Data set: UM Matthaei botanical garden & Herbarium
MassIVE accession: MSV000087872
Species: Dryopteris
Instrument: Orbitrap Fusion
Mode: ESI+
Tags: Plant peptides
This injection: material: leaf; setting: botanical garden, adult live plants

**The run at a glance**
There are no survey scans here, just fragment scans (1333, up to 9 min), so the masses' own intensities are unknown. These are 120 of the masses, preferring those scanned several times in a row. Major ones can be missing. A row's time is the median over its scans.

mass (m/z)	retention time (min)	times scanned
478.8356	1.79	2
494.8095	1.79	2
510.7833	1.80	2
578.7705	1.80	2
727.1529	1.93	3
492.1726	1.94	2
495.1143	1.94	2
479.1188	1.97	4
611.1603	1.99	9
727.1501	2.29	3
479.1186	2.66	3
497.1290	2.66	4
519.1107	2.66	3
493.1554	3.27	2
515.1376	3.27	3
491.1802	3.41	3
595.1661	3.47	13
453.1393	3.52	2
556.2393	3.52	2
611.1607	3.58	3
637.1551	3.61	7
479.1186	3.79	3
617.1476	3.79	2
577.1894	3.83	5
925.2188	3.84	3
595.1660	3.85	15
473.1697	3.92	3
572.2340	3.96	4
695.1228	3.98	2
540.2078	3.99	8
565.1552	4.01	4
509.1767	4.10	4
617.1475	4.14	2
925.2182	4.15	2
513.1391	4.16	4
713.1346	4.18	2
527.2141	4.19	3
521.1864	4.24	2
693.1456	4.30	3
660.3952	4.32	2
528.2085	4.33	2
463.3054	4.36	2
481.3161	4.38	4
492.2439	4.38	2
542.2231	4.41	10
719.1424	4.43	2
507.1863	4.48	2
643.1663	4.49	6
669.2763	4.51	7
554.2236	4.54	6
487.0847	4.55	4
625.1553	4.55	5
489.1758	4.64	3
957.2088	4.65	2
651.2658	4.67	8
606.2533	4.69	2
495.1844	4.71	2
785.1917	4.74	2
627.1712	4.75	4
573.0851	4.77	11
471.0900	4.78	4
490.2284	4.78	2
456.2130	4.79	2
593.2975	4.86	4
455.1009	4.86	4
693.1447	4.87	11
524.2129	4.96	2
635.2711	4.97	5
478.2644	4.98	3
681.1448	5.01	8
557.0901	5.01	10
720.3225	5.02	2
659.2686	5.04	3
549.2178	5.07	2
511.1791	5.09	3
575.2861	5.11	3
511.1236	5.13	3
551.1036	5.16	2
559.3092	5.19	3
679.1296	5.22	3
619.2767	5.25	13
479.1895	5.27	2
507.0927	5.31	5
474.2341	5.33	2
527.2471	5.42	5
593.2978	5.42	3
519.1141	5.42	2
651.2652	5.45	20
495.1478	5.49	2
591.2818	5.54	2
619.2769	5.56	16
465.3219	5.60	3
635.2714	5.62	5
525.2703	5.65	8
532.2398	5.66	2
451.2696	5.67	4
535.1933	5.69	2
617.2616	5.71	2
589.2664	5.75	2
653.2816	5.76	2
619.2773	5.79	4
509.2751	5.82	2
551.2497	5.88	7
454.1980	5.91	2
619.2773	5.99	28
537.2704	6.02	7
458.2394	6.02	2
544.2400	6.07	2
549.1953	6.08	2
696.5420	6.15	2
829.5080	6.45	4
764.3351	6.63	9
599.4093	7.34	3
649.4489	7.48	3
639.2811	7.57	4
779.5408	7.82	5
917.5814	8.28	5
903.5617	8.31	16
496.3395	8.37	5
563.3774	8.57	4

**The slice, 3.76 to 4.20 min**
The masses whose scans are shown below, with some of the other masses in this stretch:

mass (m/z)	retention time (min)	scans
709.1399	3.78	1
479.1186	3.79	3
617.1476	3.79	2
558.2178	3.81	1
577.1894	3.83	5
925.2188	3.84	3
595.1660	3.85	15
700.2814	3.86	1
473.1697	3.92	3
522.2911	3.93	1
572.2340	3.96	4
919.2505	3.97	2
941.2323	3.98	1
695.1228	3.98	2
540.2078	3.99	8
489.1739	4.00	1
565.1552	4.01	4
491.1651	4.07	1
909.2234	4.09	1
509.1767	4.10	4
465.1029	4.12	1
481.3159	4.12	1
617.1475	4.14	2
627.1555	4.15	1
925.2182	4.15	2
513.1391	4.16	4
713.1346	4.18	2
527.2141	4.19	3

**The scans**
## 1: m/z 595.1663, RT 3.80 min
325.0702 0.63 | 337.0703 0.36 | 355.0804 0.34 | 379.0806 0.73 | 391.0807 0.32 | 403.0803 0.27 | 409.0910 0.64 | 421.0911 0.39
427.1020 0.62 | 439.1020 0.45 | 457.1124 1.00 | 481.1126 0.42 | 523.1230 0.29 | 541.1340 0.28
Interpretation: [M+H]+, C27H30O15, c1(O)ccc(-c2cc(=O)c3c(O)c(C4OC(CO)C(O)C(O)C4O)c(O)c(C4OC(CO)C(O)C(O)C4O)c3o2)cc1, Vicenin 2 [level 2].
Peak assignments: 325.0702 = C18H13O6+ | 337.0703 = C19H13O6+ | 355.0804 = C19H15O7+ | 427.1020 = C22H19O9+ | 457.1124 = C23H21O10+ | 481.1126 = C25H21O10+ | 523.1230 = C27H23O11+ | 541.1340 = C27H25O12+

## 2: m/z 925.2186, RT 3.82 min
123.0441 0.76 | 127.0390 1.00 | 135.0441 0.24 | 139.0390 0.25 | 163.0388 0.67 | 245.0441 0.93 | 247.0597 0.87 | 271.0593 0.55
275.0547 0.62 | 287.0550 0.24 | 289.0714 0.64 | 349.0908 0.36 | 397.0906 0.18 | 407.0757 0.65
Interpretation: C47H41O20+; most likely C47H40O20 as [M+H]+. No structure assigned. (p = 0.92). Class: Flavonoids.
Possible structures for C47H40O20 [M+H]+ (probability): O=C(O)CC1c2c(O)cc(O)c(C3c4c(O)cc(O)c(C5c6c(O)cc(O)cc6OC(c6ccc(O)c(O)c6)C5O)c4OC(c4ccc(O)c(O)c4)C3O)c2OC(c2ccc(O)c(O)c2)C1O (in silico), p=10% | none of these, p=90%
Peak assignments: 123.0441 = C7H7O2+ | 127.0390 = C6H7O3+ | 135.0441 = C8H7O2+ | 139.0390 = C7H7O3+ | 163.0388 = C9H7O3+ | 245.0441 = C13H9O5+ | 247.0597 = C13H11O5+ | 271.0593 = C15H11O5+ | 275.0547 = C14H11O6+ | 287.0550 = C15H11O6+ | 289.0714 = C15H13O6+ | 349.0908 = C17H17O8+ | 407.0757 = C22H15O8+

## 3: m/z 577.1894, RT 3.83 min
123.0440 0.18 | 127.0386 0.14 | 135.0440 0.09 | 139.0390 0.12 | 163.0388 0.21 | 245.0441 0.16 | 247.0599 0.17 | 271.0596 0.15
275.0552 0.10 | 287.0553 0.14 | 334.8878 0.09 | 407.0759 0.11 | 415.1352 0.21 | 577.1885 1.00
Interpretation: C26H34NaO13+; most likely C26H34O13 as [M+Na]+. No structure assigned. (p = 0.91).
Peak assignments: 123.0440 = C7H7O2+ | 127.0386 = C6H7O3+ | 135.0440 = C8H7O2+ | 139.0390 = C7H7O3+ | 163.0388 = C9H7O3+ | 245.0441 = C13H9O5+ | 247.0599 = C13H11O5+ | 271.0596 = C15H11O5+ | 275.0552 = C14H11O6+ | 287.0553 = C15H11O6+ | 415.1352 = C20H24NaO8+ | 577.1885 = C26H34NaO13+ precursor

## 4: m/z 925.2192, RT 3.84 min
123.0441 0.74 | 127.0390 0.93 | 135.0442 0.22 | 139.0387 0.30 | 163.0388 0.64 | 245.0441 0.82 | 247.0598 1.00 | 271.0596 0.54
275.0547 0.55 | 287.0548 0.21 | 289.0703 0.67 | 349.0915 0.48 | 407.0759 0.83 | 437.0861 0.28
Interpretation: C47H41O20+; most likely C47H40O20 as [M+H]+. No structure assigned. (p = 0.92). Class: Flavonoids.
Possible structures for C47H40O20 [M+H]+ (probability): O=C(O)CC1c2c(O)cc(O)c(C3c4c(O)cc(O)c(C5c6c(O)cc(O)cc6OC(c6ccc(O)c(O)c6)C5O)c4OC(c4ccc(O)c(O)c4)C3O)c2OC(c2ccc(O)c(O)c2)C1O (in silico), p=10% | none of these, p=90%
Peak assignments: 123.0441 = C7H7O2+ | 127.0390 = C6H7O3+ | 135.0442 = C8H7O2+ | 139.0387 = C7H7O3+ | 163.0388 = C9H7O3+ | 245.0441 = C13H9O5+ | 247.0598 = C13H11O5+ | 271.0596 = C15H11O5+ | 275.0547 = C14H11O6+ | 287.0548 = C15H11O6+ | 289.0703 = C15H13O6+ | 349.0915 = C17H17O8+ | 407.0759 = C22H15O8+ | 437.0861 = C23H17O9+

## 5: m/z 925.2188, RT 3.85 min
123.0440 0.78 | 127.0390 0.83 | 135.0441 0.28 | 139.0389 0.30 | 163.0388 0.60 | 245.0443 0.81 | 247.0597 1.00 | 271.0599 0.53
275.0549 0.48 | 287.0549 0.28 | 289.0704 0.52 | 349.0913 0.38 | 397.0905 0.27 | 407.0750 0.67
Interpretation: C47H41O20+; most likely C47H40O20 as [M+H]+. No structure assigned. (p = 0.92).
Possible structures for C47H40O20 [M+H]+ (probability): O=C(O)CC1c2c(O)cc(O)c(C3c4c(O)cc(O)c(C5c6c(O)cc(O)cc6OC(c6ccc(O)c(O)c6)C5O)c4OC(c4ccc(O)c(O)c4)C3O)c2OC(c2ccc(O)c(O)c2)C1O (in silico), p=10% | none of these, p=90%
Peak assignments: 123.0440 = C7H7O2+ | 127.0390 = C6H7O3+ | 135.0441 = C8H7O2+ | 139.0389 = C7H7O3+ | 163.0388 = C9H7O3+ | 245.0443 = C13H9O5+ | 247.0597 = C13H11O5+ | 271.0599 = C15H11O5+ | 275.0549 = C14H11O6+ | 287.0549 = C15H11O6+ | 289.0704 = C15H13O6+ | 349.0913 = C17H17O8+ | 407.0750 = C22H15O8+

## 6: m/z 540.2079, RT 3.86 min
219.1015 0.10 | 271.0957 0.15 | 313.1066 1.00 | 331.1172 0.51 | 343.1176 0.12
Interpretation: C25H34NO12+; most likely C25H30O12 as [M+NH4]+. No structure assigned. (p = 0.99).
Peak assignments: 219.1015 = C13H15O3+ | 271.0957 = C16H15O4+ | 313.1066 = C18H17O5+ | 331.1172 = C18H19O6+ | 343.1176 = C19H19O6+

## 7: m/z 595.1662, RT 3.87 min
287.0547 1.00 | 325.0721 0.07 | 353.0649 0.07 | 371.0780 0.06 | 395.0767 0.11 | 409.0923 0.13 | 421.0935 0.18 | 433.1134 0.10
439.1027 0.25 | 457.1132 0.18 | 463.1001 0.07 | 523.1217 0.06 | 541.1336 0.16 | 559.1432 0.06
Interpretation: The ion is C27H31O15+. (p = 1.00).
Peak assignments: 287.0547 = C15H11O6+ | 353.0649 = C19H13O7+ | 433.1134 = C21H21O10+ | 457.1132 = C23H21O10+ | 541.1336 = C27H25O12+ | 559.1432 = C27H27O13+

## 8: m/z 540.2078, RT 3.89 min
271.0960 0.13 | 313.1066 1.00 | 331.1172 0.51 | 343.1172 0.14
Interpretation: C25H34NO12+; most likely C25H30O12 as [M+NH4]+. No structure assigned. (p = 0.99).
Peak assignments: 271.0960 = C16H15O4+ | 313.1066 = C18H17O5+ | 331.1172 = C18H19O6+ | 343.1172 = C19H19O6+

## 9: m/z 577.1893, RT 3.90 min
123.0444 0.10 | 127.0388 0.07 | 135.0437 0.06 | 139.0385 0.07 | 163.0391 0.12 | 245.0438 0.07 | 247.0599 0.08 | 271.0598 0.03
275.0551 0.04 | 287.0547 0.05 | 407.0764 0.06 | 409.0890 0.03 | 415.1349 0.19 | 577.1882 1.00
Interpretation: C26H34NaO13+; most likely C26H34O13 as [M+Na]+. No structure assigned. (p = 0.92).
Peak assignments: 123.0444 = C7H7O2+ | 127.0388 = C6H7O3+ | 135.0437 = C8H7O2+ | 139.0385 = C7H7O3+ | 163.0391 = C9H7O3+ | 245.0438 = C13H9O5+ | 247.0599 = C13H11O5+ | 271.0598 = C15H11O5+ | 275.0551 = C14H11O6+ | 287.0547 = C15H11O6+ | 577.1882 = C26H34NaO13+ precursor

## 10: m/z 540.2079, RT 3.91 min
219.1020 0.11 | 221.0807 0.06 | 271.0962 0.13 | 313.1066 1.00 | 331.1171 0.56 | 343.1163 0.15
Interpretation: C25H34NO12+; most likely C25H30O12 as [M+NH4]+. No structure assigned. (p = 0.99).
Peak assignments: 219.1020 = C13H15O3+ | 221.0807 = C12H13O4+ | 271.0962 = C16H15O4+ | 313.1066 = C18H17O5+ | 331.1171 = C18H19O6+

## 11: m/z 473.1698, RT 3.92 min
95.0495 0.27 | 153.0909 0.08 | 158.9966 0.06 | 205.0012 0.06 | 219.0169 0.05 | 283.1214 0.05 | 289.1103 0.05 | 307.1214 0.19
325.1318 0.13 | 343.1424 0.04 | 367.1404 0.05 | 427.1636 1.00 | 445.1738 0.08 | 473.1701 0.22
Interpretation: Mass differences fit CH2O2 to 427.1636. Low-mass fragments fit 153.0909 C9H13O2+, 95.0495 C6H7O+. Tentative formulas, best first: C19H29N4O8S+, score 0.31.

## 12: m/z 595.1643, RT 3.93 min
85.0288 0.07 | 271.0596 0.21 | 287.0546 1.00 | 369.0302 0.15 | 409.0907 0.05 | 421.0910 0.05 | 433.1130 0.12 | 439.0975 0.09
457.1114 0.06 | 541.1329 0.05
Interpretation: The ion is C27H31O15+. (p = 1.00).
Peak assignments: 85.0288 = C4H5O2+ | 271.0596 = C15H11O5+ | 287.0546 = C15H11O6+ | 369.0302 = C11H13O14+ | 433.1130 = C21H21O10+ | 541.1329 = C27H25O12+

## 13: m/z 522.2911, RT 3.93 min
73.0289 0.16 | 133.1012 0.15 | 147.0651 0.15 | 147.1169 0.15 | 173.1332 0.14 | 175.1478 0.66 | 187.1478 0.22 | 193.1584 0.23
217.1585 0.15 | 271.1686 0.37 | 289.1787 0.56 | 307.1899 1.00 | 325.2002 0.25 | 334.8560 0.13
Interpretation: C24H44NO11+; most likely C24H40O11 as [M+NH4]+. No structure assigned. (p = 0.95).
Peak assignments: 73.0289 = C3H5O2+ | 133.1012 = C10H13+ | 147.0651 = C6H11O4+ | 147.1169 = C11H15+ | 173.1332 = C13H17+ | 175.1478 = C13H19+ | 187.1478 = C14H19+ | 193.1584 = C13H21O+ | 217.1585 = C15H21O+ | 271.1686 = C18H23O2+ | 325.2002 = C18H29O5+

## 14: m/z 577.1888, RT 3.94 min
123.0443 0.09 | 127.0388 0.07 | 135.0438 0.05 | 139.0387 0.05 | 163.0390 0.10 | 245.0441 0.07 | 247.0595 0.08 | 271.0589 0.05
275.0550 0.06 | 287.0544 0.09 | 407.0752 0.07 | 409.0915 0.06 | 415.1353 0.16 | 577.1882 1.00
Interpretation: C26H34NaO13+; most likely C26H34O13 as [M+Na]+. No structure assigned. (p = 0.93).
Peak assignments: 123.0443 = C7H7O2+ | 127.0388 = C6H7O3+ | 135.0438 = C8H7O2+ | 139.0387 = C7H7O3+ | 163.0390 = C9H7O3+ | 245.0441 = C13H9O5+ | 247.0595 = C13H11O5+ | 275.0550 = C14H11O6+ | 287.0544 = C15H11O6+ | 415.1353 = C20H24NaO8+ | 577.1882 = C26H34NaO13+ precursor

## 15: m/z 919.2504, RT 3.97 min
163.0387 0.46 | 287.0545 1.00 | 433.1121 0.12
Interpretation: The ion is C42H47O23+. (p = 1.00). Class: Flavonoids.
Peak assignments: 163.0387 = C9H7O3+ | 287.0545 = C15H11O6+ | 433.1121 = C21H21O10+

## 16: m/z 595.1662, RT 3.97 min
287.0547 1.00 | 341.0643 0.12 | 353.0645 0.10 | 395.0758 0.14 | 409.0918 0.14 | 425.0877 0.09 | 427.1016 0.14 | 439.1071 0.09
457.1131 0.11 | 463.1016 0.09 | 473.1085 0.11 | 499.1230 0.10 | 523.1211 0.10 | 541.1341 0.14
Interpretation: The ion is C27H31O15+. (p = 1.00).
Peak assignments: 287.0547 = C15H11O6+ | 353.0645 = C19H13O7+ | 427.1016 = C22H19O9+ | 439.1071 = C16H23O14+ | 457.1131 = C23H21O10+ | 463.1016 = C25H19O9+ | 473.1085 = C23H21O11+ | 499.1230 = C25H23O11+ | 541.1341 = C27H25O12+

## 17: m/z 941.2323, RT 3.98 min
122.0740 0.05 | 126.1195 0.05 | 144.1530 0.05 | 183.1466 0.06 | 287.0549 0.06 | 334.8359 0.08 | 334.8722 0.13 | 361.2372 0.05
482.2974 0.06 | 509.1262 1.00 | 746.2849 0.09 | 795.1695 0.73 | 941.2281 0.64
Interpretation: C42H46NaO23+; most likely C42H46O23 as [M+Na]+. No structure assigned. (p = 0.71). Class: Flavonoids.
Possible structures for C42H46O23 [M+Na]+ (probability): CC1OC(Oc2cc(O)c3c(=O)c(OC4OC(CO)C(O)C(O)C4OC4OC(COC(=O)C=Cc5ccc(O)c(O)c5)C(O)C(O)C4O)c(-c4ccc(O)cc4)oc3c2)C(O)C(O)C1O, p=8% | CC1OC(Oc2cc(O)c3c(=O)c(OC4OC(COC(=O)C=Cc5ccc(O)c(O)c5)C(O)C(O)C4OC4OC(C)C(O)C(O)C4O)c(-c4ccc(O)c(O)c4)oc3c2)C(O)C(O)C1O, p=4% | none of these, p=88%
Peak assignments: 287.0549 = C15H11O6+ | 361.2372 = C22H33O4+ | 509.1262 = C21H26NaO13+ | 941.2281 = C42H46NaO23+ precursor

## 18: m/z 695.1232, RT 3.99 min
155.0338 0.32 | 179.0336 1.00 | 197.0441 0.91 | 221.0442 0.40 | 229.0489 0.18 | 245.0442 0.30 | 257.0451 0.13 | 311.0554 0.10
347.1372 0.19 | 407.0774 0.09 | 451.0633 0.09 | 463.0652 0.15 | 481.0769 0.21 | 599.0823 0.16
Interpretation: Low-mass fragments fit 155.0338 C7H7O4+.

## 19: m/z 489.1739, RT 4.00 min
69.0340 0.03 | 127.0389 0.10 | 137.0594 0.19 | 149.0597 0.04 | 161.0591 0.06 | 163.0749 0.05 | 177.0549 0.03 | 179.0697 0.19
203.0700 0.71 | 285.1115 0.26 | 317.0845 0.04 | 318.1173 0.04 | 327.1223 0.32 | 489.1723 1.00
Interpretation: Low-mass fragments fit 127.0389 C6H7O3+. Tentative formulas, best first: C23H30NaO10+, score 0.10.

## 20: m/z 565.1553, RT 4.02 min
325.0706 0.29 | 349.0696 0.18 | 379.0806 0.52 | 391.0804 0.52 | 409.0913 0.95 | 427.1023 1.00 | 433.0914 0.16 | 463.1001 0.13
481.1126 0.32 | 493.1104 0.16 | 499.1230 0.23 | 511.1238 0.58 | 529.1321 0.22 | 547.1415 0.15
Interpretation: Isoschaftoside, C26H28O14, [M+H]+, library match (level 2). SMILES O=c1cc(-c2ccc(O)cc2)oc2c(C3OC(CO)C(O)C(O)C3O)c(O)c(C3OCC(O)C(O)C3O)c(O)c12 The spectrum does not separate it from Schaftoside (O=c1cc(-c2ccc(O)cc2)oc2c(C3OCC(O)C(O)C3O)c(O)c(C3OC(CO)C(O)C(O)C3O)c(O)c12).
Peak assignments: 325.0706 = C18H13O6+ | 427.1023 = C22H19O9+ | 433.0914 = C24H17O8+ | 481.1126 = C25H21O10+ | 499.1230 = C25H23O11+ | 511.1238 = C26H23O11+

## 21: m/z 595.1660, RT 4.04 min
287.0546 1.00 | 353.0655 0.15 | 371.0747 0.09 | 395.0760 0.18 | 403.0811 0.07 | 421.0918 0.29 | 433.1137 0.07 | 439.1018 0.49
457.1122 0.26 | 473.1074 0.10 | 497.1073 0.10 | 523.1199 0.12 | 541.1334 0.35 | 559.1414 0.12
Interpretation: The ion is C27H31O15+. (p = 1.00).
Peak assignments: 287.0546 = C15H11O6+ | 353.0655 = C19H13O7+ | 433.1137 = C21H21O10+ | 457.1122 = C23H21O10+ | 473.1074 = C23H21O11+ | 497.1073 = C25H21O11+ | 541.1334 = C27H25O12+

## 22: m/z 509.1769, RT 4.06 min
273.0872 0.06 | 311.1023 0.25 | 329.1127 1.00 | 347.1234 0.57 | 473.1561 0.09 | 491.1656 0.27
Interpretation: Ion formula probably C23H29N2O11+. (p = 0.65).
Peak assignments: 273.0872 = C14H13N2O4+ | 311.1023 = C17H15N2O4+ | 329.1127 = C17H17N2O5+ | 347.1234 = C17H19N2O6+ | 473.1561 = C23H25N2O9+ | 491.1656 = C23H27N2O10+

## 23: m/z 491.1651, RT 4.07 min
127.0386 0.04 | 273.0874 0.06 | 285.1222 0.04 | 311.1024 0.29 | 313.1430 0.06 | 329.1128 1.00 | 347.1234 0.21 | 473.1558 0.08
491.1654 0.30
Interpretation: Ion formula probably C21H33KNaO9+. This ion alone may not settle the call. (p = 0.58).
Peak assignments: 127.0386 = C6H7O3+ | 285.1222 = C14H23KNaO2+ | 311.1024 = C15H21KNaO3+ | 329.1128 = C15H23KNaO4+ | 347.1234 = C15H25KNaO5+ | 473.1558 = C21H31KNaO8+ | 491.1654 = C21H33KNaO9+ precursor

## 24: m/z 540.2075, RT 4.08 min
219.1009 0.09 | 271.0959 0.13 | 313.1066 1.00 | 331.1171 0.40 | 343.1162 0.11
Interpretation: C25H34NO12+; most likely C25H30O12 as [M+NH4]+. No structure assigned. (p = 0.99).
Peak assignments: 219.1009 = C13H15O3+ | 271.0959 = C16H15O4+ | 313.1066 = C18H17O5+ | 331.1171 = C18H19O6+

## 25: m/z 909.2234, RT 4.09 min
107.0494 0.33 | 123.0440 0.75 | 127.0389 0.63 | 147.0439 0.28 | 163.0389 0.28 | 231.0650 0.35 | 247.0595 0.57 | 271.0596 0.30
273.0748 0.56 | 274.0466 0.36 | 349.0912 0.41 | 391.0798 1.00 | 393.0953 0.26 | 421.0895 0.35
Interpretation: Ion formula probably C42H46KO20+. This ion alone may not settle the call. (p = 0.72).
Peak assignments: 107.0494 = C7H7O+ | 123.0440 = C7H7O2+ | 127.0389 = C6H7O3+ | 147.0439 = C9H7O2+ | 163.0389 = C9H7O3+ | 231.0650 = C13H11O4+ | 247.0595 = C13H11O5+ | 271.0596 = C15H11O5+ | 273.0748 = C15H13O5+ | 274.0466 = C14H10O6+• | 349.0912 = C17H17O8+ | 391.0798 = C17H20KO8+ | 393.0953 = C17H22KO8+ | 421.0895 = C18H22KO9+

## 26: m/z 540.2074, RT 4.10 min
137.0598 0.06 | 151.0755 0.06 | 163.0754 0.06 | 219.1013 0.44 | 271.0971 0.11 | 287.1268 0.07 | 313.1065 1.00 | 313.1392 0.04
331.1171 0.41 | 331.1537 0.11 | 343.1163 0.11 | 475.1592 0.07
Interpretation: C25H34NO12+; most likely C25H30O12 as [M+NH4]+. No structure assigned. (p = 0.96).
Peak assignments: 137.0598 = C8H9O2+ | 151.0755 = C9H11O2+ | 163.0754 = C10H11O2+ | 219.1013 = C13H15O3+ | 271.0971 = C16H15O4+ | 313.1065 = C18H17O5+ | 331.1171 = C18H19O6+ | 331.1537 = C19H23O5+ | 475.1592 = C24H27O10+

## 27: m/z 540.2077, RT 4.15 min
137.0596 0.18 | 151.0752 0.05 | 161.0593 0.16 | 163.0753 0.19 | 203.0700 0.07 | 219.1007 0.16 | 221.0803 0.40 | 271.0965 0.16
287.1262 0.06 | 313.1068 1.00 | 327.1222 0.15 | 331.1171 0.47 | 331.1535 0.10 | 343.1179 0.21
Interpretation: C25H34NO12+; most likely C25H30O12 as [M+NH4]+. No structure assigned. (p = 0.94).
Peak assignments: 137.0596 = C8H9O2+ | 151.0752 = C9H11O2+ | 161.0593 = C10H9O2+ | 163.0753 = C10H11O2+ | 203.0700 = C12H11O3+ | 219.1007 = C13H15O3+ | 221.0803 = C12H13O4+ | 271.0965 = C16H15O4+ | 313.1068 = C18H17O5+ | 327.1222 = C19H19O5+ | 331.1171 = C18H19O6+ | 331.1535 = C19H23O5+ | 343.1179 = C19H19O6+

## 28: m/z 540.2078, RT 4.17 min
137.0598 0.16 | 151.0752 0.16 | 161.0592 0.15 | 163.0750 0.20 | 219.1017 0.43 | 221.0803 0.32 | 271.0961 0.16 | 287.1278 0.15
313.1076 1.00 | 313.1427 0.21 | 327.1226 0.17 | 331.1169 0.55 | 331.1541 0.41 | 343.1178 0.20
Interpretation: C25H34NO12+; most likely C25H30O12 as [M+NH4]+. No structure assigned. (p = 0.91).
Peak assignments: 137.0598 = C8H9O2+ | 151.0752 = C9H11O2+ | 161.0592 = C10H9O2+ | 163.0750 = C10H11O2+ | 219.1017 = C13H15O3+ | 221.0803 = C12H13O4+ | 271.0961 = C16H15O4+ | 287.1278 = C17H19O4+ | 313.1076 = C18H17O5+ | 313.1427 = C19H21O4+ | 327.1226 = C19H19O5+ | 331.1169 = C18H19O6+ | 331.1541 = C19H23O5+ | 343.1178 = C19H19O6+

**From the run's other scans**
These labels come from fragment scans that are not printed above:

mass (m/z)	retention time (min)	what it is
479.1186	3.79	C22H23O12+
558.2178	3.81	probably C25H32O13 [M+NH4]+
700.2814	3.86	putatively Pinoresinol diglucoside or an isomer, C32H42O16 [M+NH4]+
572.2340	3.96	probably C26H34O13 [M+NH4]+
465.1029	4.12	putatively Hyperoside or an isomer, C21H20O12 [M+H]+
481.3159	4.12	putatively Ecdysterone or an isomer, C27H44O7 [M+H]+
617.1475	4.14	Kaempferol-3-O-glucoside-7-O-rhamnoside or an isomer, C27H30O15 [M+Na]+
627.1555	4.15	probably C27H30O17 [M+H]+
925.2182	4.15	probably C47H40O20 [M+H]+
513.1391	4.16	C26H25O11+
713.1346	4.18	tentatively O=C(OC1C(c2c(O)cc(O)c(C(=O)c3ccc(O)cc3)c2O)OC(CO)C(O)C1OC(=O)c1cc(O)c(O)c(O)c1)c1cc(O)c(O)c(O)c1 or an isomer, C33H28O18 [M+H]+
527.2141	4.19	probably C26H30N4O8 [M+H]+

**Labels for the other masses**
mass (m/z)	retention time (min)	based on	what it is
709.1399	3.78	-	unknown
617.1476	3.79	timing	probably [M+Na]+ of the molecule that gives 595.1660 (putatively Vicenin 2)
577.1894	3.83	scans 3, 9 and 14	probably C26H34O13 [M+Na]+
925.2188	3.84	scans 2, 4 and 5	probably C47H40O20 [M+H]+
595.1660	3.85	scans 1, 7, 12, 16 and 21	putatively Vicenin 2, C27H30O15 [M+H]+
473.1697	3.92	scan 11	unknown
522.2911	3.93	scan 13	probably C24H40O11 [M+NH4]+
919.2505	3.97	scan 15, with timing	probably [M+H]+ of the molecule that gives 941.2323 (C42H46O23)
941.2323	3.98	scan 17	probably C42H46O23 [M+Na]+
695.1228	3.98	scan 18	unknown
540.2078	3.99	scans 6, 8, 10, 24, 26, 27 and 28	probably C25H30O12 [M+NH4]+
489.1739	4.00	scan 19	unknown
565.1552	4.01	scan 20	putatively Isoschaftoside or an isomer, C26H28O14 [M+H]+
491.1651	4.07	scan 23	tentatively C21H33KNaO9+
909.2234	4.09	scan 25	tentatively C42H46KO20+
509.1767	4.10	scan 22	tentatively C23H29N2O11+

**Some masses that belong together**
- At 3.85 min, 2 masses probably come from one molecule, putatively Vicenin 2 (C27H30O15): 595.1660 [M+H]+ and 617.1476 [M+Na]+.
- At 3.98 min, 2 masses probably come from one molecule, C42H46O23: 941.2323 [M+Na]+ and 919.2505 [M+H]+.